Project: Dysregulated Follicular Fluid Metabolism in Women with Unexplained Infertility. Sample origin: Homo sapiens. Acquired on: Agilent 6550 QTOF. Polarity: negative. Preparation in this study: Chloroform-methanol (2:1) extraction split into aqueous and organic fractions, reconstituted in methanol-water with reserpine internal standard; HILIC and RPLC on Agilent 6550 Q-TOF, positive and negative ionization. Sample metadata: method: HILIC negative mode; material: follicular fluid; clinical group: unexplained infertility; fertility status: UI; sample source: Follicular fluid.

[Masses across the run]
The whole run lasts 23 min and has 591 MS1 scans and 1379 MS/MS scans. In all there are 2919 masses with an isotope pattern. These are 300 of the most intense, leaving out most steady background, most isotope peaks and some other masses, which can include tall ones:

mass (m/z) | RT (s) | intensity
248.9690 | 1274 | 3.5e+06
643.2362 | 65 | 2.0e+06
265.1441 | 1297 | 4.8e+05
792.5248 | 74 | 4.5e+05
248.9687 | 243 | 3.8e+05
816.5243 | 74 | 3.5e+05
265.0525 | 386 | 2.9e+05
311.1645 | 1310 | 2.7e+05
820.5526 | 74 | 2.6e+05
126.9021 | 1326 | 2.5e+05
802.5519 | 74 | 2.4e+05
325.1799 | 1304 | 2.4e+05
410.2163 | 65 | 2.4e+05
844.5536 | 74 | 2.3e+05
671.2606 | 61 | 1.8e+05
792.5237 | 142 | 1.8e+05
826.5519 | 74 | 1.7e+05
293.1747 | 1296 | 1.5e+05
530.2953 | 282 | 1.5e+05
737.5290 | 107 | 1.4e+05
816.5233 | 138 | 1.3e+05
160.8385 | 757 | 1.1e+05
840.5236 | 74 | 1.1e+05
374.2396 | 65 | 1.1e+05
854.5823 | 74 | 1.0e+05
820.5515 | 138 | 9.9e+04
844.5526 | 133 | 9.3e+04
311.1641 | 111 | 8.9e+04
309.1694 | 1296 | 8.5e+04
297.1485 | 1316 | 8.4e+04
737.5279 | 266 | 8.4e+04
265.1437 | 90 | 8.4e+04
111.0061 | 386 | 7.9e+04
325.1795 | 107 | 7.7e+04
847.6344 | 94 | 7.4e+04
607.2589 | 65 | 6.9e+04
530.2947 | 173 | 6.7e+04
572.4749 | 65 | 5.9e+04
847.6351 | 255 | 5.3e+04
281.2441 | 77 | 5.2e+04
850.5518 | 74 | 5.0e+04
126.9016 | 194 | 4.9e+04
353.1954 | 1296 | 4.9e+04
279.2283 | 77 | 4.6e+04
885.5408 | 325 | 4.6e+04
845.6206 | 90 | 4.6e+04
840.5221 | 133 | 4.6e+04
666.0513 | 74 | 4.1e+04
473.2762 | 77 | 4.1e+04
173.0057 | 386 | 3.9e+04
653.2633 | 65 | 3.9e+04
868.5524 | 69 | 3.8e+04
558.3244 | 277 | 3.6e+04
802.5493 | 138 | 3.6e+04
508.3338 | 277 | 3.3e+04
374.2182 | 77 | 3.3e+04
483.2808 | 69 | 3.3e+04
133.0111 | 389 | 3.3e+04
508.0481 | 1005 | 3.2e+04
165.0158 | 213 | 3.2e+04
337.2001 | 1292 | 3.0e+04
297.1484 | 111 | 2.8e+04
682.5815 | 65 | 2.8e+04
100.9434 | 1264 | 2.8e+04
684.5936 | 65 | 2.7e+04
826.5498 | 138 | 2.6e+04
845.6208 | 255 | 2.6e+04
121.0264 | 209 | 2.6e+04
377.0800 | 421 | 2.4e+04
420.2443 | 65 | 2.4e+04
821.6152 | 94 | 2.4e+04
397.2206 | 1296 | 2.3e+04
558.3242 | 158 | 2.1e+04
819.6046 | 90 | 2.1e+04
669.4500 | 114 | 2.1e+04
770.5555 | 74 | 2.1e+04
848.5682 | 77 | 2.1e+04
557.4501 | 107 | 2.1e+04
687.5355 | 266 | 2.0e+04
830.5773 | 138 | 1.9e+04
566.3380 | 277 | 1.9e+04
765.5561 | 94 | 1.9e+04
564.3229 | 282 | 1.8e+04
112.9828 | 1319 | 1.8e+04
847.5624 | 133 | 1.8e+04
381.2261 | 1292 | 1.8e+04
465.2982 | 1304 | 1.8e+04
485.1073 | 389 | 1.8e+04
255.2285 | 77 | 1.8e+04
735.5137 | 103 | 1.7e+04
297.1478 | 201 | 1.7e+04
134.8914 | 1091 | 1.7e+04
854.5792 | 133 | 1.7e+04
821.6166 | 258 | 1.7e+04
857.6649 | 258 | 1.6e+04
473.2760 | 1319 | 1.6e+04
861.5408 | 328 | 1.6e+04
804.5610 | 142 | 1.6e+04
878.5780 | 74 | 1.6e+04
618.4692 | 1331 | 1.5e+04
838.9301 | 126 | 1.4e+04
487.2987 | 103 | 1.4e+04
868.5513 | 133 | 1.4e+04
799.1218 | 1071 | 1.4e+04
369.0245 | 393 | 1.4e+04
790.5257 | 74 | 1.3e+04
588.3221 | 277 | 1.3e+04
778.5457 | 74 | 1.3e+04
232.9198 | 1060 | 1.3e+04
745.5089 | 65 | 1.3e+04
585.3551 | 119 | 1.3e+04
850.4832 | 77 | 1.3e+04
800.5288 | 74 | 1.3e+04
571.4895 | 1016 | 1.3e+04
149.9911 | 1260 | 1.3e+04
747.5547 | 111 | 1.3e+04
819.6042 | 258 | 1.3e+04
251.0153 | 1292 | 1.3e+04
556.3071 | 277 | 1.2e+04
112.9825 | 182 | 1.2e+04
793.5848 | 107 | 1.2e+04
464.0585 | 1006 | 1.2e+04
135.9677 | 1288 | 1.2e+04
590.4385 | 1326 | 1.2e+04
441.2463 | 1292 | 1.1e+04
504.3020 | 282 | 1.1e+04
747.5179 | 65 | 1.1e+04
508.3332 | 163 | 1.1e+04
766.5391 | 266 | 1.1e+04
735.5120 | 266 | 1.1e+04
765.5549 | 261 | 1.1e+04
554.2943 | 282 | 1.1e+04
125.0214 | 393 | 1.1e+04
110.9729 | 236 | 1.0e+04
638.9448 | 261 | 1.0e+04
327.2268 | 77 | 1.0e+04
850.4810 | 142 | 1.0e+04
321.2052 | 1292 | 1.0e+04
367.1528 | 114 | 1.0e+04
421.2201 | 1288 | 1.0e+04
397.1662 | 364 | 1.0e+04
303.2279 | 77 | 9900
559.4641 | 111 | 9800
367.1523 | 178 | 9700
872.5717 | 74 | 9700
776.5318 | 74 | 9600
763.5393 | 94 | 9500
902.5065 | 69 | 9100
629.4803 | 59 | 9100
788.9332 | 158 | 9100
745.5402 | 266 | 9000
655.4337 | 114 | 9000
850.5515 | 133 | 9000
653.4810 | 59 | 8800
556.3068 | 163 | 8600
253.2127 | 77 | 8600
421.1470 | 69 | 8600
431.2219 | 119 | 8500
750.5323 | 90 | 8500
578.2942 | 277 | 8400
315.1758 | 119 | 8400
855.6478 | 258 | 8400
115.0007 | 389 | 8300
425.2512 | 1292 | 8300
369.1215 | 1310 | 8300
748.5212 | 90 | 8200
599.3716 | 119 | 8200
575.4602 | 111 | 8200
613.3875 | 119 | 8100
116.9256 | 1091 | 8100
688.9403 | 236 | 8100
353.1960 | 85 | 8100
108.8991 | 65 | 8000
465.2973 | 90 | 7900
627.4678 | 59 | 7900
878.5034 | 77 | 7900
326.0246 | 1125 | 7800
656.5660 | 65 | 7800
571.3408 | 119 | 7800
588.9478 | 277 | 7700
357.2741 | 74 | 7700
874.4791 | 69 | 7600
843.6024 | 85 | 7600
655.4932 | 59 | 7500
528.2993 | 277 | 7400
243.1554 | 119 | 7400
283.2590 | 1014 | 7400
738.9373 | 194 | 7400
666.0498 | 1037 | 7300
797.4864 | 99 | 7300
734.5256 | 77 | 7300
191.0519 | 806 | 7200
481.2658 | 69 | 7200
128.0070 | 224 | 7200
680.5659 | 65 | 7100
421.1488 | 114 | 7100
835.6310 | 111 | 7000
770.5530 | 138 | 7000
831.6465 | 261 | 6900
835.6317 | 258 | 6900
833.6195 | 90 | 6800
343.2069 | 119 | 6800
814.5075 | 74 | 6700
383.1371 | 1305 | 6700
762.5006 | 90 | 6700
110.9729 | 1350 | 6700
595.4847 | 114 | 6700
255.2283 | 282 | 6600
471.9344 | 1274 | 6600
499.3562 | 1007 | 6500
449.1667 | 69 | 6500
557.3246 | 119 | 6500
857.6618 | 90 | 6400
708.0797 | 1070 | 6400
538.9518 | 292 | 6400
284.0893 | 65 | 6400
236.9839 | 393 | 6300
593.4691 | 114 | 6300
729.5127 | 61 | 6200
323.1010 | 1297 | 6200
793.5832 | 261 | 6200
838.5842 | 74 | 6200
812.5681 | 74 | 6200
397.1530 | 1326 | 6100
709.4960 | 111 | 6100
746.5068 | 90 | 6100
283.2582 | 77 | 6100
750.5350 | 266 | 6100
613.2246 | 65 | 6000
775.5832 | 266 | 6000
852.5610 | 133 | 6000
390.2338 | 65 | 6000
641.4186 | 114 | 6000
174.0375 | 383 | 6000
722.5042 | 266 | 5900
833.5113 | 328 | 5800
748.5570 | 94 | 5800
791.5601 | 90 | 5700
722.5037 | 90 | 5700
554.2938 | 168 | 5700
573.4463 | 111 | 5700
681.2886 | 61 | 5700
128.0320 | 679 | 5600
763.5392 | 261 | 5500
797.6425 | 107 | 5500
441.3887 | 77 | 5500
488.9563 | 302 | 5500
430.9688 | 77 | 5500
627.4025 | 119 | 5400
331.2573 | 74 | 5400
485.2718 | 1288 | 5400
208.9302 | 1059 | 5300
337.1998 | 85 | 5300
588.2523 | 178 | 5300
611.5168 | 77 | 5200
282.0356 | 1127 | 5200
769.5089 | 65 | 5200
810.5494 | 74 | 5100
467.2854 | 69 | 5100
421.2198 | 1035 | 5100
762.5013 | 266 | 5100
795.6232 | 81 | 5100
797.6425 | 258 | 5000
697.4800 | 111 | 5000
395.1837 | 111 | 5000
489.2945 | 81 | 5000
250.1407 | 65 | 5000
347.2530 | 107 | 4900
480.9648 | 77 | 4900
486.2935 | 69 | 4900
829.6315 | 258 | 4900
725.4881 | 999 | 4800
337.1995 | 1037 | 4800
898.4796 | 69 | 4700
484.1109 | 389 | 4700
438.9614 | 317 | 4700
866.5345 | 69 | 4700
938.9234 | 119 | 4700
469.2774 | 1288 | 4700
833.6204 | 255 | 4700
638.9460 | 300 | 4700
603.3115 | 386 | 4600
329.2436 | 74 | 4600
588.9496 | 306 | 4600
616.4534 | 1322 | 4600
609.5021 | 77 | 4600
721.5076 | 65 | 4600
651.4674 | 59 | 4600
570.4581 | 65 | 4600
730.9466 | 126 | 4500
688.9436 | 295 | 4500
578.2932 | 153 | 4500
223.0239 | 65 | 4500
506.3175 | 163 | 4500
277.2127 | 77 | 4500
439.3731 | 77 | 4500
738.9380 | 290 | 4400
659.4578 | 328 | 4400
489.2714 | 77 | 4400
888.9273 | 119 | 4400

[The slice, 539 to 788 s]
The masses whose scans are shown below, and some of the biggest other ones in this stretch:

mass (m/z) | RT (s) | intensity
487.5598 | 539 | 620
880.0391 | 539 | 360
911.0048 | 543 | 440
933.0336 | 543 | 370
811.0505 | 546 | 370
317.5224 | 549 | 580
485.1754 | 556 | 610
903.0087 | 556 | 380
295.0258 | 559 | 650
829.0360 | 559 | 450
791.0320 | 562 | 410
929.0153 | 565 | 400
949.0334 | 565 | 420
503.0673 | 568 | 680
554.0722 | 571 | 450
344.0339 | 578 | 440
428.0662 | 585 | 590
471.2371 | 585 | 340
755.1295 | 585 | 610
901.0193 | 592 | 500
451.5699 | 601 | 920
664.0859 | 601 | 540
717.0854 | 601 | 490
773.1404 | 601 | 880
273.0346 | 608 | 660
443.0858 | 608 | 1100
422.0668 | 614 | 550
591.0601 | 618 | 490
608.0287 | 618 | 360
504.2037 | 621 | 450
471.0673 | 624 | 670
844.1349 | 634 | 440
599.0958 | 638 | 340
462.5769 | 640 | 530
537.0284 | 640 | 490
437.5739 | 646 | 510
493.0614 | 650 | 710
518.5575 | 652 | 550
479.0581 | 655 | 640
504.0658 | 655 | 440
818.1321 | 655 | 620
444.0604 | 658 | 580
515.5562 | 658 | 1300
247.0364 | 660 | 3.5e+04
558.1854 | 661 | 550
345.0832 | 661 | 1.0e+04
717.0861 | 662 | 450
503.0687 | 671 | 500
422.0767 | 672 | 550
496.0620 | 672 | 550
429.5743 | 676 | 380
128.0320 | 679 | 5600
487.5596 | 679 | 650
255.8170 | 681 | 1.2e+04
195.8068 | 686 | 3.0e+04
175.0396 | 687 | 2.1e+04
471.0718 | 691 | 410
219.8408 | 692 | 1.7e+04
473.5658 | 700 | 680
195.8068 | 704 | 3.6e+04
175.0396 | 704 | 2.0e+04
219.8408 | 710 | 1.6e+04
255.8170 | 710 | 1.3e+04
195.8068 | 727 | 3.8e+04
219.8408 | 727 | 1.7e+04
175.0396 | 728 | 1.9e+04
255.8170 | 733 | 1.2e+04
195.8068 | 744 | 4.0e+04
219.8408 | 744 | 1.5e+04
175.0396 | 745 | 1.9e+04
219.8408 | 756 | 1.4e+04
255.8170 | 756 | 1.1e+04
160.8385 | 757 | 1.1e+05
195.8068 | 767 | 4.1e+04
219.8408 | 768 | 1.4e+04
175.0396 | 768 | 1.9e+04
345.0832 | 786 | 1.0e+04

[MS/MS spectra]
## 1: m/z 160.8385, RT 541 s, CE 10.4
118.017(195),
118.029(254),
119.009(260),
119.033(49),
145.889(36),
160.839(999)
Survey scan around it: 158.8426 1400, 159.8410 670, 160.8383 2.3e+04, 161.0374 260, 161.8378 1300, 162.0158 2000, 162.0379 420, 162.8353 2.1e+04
Likely inorganic or metal-containing ion. This scan alone may not settle the call.

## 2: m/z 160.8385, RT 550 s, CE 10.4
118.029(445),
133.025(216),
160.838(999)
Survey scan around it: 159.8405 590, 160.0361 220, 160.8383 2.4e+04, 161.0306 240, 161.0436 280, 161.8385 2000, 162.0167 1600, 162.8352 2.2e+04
Likely inorganic or metal-containing ion. This scan alone may not settle the call.

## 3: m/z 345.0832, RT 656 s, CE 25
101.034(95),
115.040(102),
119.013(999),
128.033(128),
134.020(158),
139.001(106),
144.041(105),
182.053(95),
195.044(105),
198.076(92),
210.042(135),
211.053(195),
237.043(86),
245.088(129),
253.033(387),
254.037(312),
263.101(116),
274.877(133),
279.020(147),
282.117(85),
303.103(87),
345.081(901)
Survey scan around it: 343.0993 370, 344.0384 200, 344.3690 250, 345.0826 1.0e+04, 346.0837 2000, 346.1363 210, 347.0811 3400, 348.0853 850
Low-mass fragments fit 115.040 C5H7O3-, 101.034 C3H5N2O2-.

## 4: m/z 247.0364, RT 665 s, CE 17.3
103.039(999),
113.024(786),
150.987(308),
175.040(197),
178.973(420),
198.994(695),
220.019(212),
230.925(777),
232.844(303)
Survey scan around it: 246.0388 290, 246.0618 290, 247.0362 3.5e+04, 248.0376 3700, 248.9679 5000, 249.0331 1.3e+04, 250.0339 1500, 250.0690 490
Tentative composition C10H12ClO5-. Much of the strong signal is not assigned to this ion.

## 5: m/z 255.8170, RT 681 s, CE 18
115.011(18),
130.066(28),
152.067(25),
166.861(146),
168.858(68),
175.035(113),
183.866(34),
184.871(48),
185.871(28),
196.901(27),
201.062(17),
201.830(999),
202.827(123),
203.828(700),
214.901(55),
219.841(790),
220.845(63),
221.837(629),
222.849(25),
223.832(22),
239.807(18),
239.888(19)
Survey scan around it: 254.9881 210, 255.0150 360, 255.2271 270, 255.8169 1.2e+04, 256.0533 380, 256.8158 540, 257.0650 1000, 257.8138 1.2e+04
Likely inorganic or metal-containing ion.

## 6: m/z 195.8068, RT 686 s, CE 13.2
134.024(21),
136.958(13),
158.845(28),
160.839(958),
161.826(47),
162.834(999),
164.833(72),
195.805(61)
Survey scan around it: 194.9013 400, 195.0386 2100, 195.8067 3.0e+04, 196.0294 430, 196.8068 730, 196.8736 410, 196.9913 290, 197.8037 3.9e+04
Likely inorganic or metal-containing ion.

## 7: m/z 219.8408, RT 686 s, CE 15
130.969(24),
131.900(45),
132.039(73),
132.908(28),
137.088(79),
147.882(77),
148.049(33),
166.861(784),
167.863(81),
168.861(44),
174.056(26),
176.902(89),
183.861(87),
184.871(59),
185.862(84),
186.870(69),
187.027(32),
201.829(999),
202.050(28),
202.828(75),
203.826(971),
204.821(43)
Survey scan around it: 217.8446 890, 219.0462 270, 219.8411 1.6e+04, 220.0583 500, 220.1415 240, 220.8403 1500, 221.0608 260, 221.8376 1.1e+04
Likely inorganic or metal-containing ion.

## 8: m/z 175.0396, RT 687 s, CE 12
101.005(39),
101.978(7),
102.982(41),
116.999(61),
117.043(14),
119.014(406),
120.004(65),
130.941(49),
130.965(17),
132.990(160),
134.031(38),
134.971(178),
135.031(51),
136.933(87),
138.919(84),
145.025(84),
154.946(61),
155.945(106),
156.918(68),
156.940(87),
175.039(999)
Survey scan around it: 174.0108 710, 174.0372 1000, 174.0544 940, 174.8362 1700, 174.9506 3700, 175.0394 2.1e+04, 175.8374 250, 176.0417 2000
Tentative composition C10H7O3-. This scan alone may not settle the call.

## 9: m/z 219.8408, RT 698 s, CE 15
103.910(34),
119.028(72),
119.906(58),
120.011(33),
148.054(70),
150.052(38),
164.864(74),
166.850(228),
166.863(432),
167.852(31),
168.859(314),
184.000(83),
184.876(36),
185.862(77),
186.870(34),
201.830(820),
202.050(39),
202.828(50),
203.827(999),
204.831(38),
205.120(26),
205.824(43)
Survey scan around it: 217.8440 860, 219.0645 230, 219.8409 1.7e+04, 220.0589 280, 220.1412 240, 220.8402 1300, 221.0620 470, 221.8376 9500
Likely inorganic or metal-containing ion.

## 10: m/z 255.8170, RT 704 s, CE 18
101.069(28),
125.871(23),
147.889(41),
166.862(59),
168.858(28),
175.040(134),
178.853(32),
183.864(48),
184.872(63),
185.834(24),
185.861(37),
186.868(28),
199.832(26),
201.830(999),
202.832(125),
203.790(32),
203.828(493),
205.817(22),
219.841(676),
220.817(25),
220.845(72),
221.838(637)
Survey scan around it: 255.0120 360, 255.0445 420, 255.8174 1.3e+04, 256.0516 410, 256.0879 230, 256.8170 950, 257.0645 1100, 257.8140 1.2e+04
Likely inorganic or metal-containing ion.

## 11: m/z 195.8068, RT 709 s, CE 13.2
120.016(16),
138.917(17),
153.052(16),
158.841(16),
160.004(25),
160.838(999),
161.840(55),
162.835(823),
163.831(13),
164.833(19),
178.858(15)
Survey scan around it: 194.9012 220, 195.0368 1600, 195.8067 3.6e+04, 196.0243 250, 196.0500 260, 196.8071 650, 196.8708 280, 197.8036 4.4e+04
Likely inorganic or metal-containing ion.

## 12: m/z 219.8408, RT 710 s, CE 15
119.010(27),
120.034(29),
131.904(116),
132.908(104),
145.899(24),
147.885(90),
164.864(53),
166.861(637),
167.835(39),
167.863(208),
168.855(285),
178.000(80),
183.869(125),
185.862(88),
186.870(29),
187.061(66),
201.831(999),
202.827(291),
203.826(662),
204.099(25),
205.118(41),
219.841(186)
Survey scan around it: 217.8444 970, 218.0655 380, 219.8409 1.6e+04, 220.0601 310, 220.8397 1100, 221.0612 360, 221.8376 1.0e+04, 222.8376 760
Likely inorganic or metal-containing ion.

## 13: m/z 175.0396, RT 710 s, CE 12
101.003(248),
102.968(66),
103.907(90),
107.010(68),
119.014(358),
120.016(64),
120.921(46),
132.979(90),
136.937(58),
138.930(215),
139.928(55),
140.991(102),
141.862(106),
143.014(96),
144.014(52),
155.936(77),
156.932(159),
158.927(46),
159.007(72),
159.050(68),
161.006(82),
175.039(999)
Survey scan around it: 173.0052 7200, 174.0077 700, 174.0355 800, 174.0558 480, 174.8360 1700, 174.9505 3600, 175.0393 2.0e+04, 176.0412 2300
Composition C10H7O3-; not identified further. This scan alone may not settle the call.

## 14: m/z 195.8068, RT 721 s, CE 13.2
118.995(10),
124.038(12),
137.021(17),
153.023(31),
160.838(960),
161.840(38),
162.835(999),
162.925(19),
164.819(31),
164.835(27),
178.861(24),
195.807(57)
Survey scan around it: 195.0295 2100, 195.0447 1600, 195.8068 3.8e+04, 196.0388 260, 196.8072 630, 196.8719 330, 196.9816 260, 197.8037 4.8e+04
Likely inorganic or metal-containing ion.

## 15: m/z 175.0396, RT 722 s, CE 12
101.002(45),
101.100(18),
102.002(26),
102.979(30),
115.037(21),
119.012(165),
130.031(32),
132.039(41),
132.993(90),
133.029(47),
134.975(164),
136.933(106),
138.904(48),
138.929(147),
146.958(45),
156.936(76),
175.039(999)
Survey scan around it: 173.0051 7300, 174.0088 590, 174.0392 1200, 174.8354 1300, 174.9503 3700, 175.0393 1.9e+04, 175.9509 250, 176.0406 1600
Tentative composition C10H7O3-. This scan alone may not settle the call.

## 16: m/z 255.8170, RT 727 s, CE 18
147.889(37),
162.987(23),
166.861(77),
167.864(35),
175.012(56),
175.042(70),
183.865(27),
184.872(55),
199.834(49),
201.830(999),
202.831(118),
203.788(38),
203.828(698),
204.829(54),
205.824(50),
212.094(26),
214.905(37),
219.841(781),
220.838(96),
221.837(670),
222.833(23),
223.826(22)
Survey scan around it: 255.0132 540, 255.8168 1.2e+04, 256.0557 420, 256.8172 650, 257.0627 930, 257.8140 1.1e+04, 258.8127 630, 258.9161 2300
Likely inorganic or metal-containing ion.

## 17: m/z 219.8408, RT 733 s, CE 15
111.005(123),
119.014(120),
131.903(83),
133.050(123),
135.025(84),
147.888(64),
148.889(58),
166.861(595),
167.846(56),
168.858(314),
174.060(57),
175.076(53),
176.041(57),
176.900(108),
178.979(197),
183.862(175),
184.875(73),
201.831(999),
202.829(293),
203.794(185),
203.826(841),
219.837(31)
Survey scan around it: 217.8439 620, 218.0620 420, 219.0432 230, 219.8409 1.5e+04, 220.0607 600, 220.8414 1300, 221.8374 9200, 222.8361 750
Likely inorganic or metal-containing ion.

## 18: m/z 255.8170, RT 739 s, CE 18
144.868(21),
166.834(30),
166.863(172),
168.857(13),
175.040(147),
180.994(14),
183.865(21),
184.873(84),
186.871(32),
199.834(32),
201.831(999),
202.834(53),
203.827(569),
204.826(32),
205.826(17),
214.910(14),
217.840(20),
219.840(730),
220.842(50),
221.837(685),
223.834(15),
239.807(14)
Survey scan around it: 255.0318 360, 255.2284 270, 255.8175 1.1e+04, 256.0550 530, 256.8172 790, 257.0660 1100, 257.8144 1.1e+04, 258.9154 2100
Likely inorganic or metal-containing ion.

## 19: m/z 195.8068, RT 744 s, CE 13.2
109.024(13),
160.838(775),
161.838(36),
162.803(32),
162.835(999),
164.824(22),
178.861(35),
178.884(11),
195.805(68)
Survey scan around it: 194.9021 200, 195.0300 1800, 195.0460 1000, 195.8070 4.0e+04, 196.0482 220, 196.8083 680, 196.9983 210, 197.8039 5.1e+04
Likely inorganic or metal-containing ion.

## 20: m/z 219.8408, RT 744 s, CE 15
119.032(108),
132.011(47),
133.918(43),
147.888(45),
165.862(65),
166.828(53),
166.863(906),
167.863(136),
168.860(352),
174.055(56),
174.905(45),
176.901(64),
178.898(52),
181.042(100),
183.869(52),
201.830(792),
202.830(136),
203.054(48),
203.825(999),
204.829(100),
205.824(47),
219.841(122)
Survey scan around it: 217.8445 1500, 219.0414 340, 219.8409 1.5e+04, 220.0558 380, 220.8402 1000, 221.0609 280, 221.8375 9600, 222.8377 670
Likely inorganic or metal-containing ion.

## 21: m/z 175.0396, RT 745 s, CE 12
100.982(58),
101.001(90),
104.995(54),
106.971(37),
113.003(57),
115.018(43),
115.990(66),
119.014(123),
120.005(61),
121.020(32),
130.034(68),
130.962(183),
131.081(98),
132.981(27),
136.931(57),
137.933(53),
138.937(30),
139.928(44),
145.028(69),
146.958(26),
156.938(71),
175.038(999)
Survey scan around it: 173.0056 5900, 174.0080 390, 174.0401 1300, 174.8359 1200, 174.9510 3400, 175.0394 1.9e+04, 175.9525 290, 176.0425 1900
Tentative composition C10H7O3-. This scan alone may not settle the call.

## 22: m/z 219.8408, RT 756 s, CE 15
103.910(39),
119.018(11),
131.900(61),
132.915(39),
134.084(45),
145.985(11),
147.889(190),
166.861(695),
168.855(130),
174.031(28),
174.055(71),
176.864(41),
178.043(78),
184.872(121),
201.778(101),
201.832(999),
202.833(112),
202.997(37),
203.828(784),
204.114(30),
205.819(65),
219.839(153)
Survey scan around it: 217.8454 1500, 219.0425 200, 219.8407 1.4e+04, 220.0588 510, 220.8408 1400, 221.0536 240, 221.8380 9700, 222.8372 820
Likely inorganic or metal-containing ion.

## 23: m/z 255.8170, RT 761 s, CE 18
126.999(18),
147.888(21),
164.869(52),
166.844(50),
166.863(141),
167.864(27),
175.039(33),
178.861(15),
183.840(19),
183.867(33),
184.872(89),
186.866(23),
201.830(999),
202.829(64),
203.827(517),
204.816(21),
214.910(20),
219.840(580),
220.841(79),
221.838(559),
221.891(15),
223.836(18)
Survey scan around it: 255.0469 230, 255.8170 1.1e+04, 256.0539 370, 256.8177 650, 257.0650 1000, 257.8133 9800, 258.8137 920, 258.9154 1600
Likely inorganic or metal-containing ion.

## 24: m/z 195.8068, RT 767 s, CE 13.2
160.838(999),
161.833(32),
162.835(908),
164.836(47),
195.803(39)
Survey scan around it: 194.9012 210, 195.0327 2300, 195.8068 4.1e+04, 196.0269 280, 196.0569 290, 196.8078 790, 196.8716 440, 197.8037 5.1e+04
Likely inorganic or metal-containing ion.

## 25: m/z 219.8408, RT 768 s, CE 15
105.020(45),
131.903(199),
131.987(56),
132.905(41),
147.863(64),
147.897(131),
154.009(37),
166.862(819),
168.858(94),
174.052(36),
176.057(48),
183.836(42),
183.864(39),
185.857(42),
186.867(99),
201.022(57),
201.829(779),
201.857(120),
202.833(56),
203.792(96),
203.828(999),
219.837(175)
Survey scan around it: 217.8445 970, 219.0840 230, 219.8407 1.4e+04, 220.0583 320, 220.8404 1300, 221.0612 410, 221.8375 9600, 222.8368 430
Likely inorganic or metal-containing ion.

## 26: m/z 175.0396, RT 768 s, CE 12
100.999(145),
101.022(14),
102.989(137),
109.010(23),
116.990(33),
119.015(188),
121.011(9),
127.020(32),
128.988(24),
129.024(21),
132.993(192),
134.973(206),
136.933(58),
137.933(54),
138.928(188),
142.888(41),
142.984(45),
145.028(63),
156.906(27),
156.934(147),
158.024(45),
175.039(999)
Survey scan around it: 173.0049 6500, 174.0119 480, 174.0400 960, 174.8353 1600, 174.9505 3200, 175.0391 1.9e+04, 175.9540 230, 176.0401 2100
Composition C10H7O3-; not identified further. This scan alone may not settle the call.

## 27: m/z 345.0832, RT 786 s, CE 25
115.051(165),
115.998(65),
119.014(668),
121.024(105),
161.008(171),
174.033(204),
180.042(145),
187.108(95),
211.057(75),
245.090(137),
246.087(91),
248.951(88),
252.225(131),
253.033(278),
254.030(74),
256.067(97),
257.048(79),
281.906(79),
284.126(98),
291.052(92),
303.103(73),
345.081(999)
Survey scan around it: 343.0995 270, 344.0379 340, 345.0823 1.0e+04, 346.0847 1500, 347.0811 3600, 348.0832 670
Neutral losses: 3 H2O to 291.052. Ranked ion formulas (unconfirmed): C13H18N2O7P- 0.29; C14H18ClN2O6- 0.18.

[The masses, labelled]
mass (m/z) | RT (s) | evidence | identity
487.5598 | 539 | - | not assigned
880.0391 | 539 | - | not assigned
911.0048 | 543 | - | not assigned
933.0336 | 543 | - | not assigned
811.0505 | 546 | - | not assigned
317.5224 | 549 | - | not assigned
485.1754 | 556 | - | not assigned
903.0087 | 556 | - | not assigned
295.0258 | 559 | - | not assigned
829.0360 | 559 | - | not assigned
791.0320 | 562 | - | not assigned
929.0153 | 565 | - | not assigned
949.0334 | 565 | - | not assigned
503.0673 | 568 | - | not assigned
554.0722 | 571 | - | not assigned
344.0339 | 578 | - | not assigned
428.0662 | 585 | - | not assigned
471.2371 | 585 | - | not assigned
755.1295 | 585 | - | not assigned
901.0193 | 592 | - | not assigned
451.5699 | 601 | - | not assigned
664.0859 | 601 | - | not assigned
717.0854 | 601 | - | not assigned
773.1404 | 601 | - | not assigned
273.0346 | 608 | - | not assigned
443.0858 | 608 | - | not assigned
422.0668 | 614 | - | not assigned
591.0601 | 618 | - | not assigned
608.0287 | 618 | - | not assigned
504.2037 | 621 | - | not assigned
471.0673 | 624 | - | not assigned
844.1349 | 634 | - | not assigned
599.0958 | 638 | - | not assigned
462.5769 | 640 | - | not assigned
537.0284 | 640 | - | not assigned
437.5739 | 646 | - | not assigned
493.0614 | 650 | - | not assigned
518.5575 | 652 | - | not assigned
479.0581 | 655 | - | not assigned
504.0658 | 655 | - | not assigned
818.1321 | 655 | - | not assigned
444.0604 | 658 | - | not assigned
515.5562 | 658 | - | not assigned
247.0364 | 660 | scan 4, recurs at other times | tentatively C10H12ClO5- (the spectrum may be mixed) (perhaps background, or a peak's tail)
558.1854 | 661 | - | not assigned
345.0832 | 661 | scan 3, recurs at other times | not assigned (perhaps background, or a peak's tail)
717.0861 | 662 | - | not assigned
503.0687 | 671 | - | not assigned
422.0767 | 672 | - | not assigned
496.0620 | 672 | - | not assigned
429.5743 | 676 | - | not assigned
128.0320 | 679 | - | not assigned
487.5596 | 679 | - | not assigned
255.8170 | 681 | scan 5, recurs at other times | probably an inorganic or metal-containing ion (perhaps background, or a peak's tail)
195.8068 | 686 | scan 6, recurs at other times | probably an inorganic or metal-containing ion (perhaps background, or a peak's tail)
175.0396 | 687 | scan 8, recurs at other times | tentatively C10H7O3- (perhaps background, or a peak's tail)
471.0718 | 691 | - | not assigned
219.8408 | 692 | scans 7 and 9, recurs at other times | probably an inorganic or metal-containing ion (perhaps background, or a peak's tail)
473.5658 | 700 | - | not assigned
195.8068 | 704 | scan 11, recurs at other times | probably an inorganic or metal-containing ion (perhaps background, or a peak's tail)
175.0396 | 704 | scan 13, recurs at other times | probably C10H7O3- (perhaps background, or a peak's tail)
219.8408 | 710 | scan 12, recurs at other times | probably an inorganic or metal-containing ion (perhaps background, or a peak's tail)
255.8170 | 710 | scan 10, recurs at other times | probably an inorganic or metal-containing ion (perhaps background, or a peak's tail)
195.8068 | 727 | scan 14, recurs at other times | probably an inorganic or metal-containing ion (perhaps background, or a peak's tail)
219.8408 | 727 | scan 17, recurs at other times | probably an inorganic or metal-containing ion (perhaps background, or a peak's tail)
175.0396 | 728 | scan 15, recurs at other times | tentatively C10H7O3- (perhaps background, or a peak's tail)
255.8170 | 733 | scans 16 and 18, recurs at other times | probably an inorganic or metal-containing ion (perhaps background, or a peak's tail)
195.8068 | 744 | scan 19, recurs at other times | probably an inorganic or metal-containing ion (perhaps background, or a peak's tail)
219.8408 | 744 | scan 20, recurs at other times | probably an inorganic or metal-containing ion (perhaps background, or a peak's tail)
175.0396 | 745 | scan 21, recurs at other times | tentatively C10H7O3- (perhaps background, or a peak's tail)
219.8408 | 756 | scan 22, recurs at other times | probably an inorganic or metal-containing ion (perhaps background, or a peak's tail)
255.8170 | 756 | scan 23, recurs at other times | probably an inorganic or metal-containing ion (perhaps background, or a peak's tail)
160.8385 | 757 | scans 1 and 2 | probably an inorganic or metal-containing ion
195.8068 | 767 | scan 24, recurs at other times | probably an inorganic or metal-containing ion (perhaps background, or a peak's tail)
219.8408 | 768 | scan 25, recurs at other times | probably an inorganic or metal-containing ion (perhaps background, or a peak's tail)
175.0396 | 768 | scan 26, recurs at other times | probably C10H7O3- (perhaps background, or a peak's tail)
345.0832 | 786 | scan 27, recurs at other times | not assigned (perhaps background, or a peak's tail)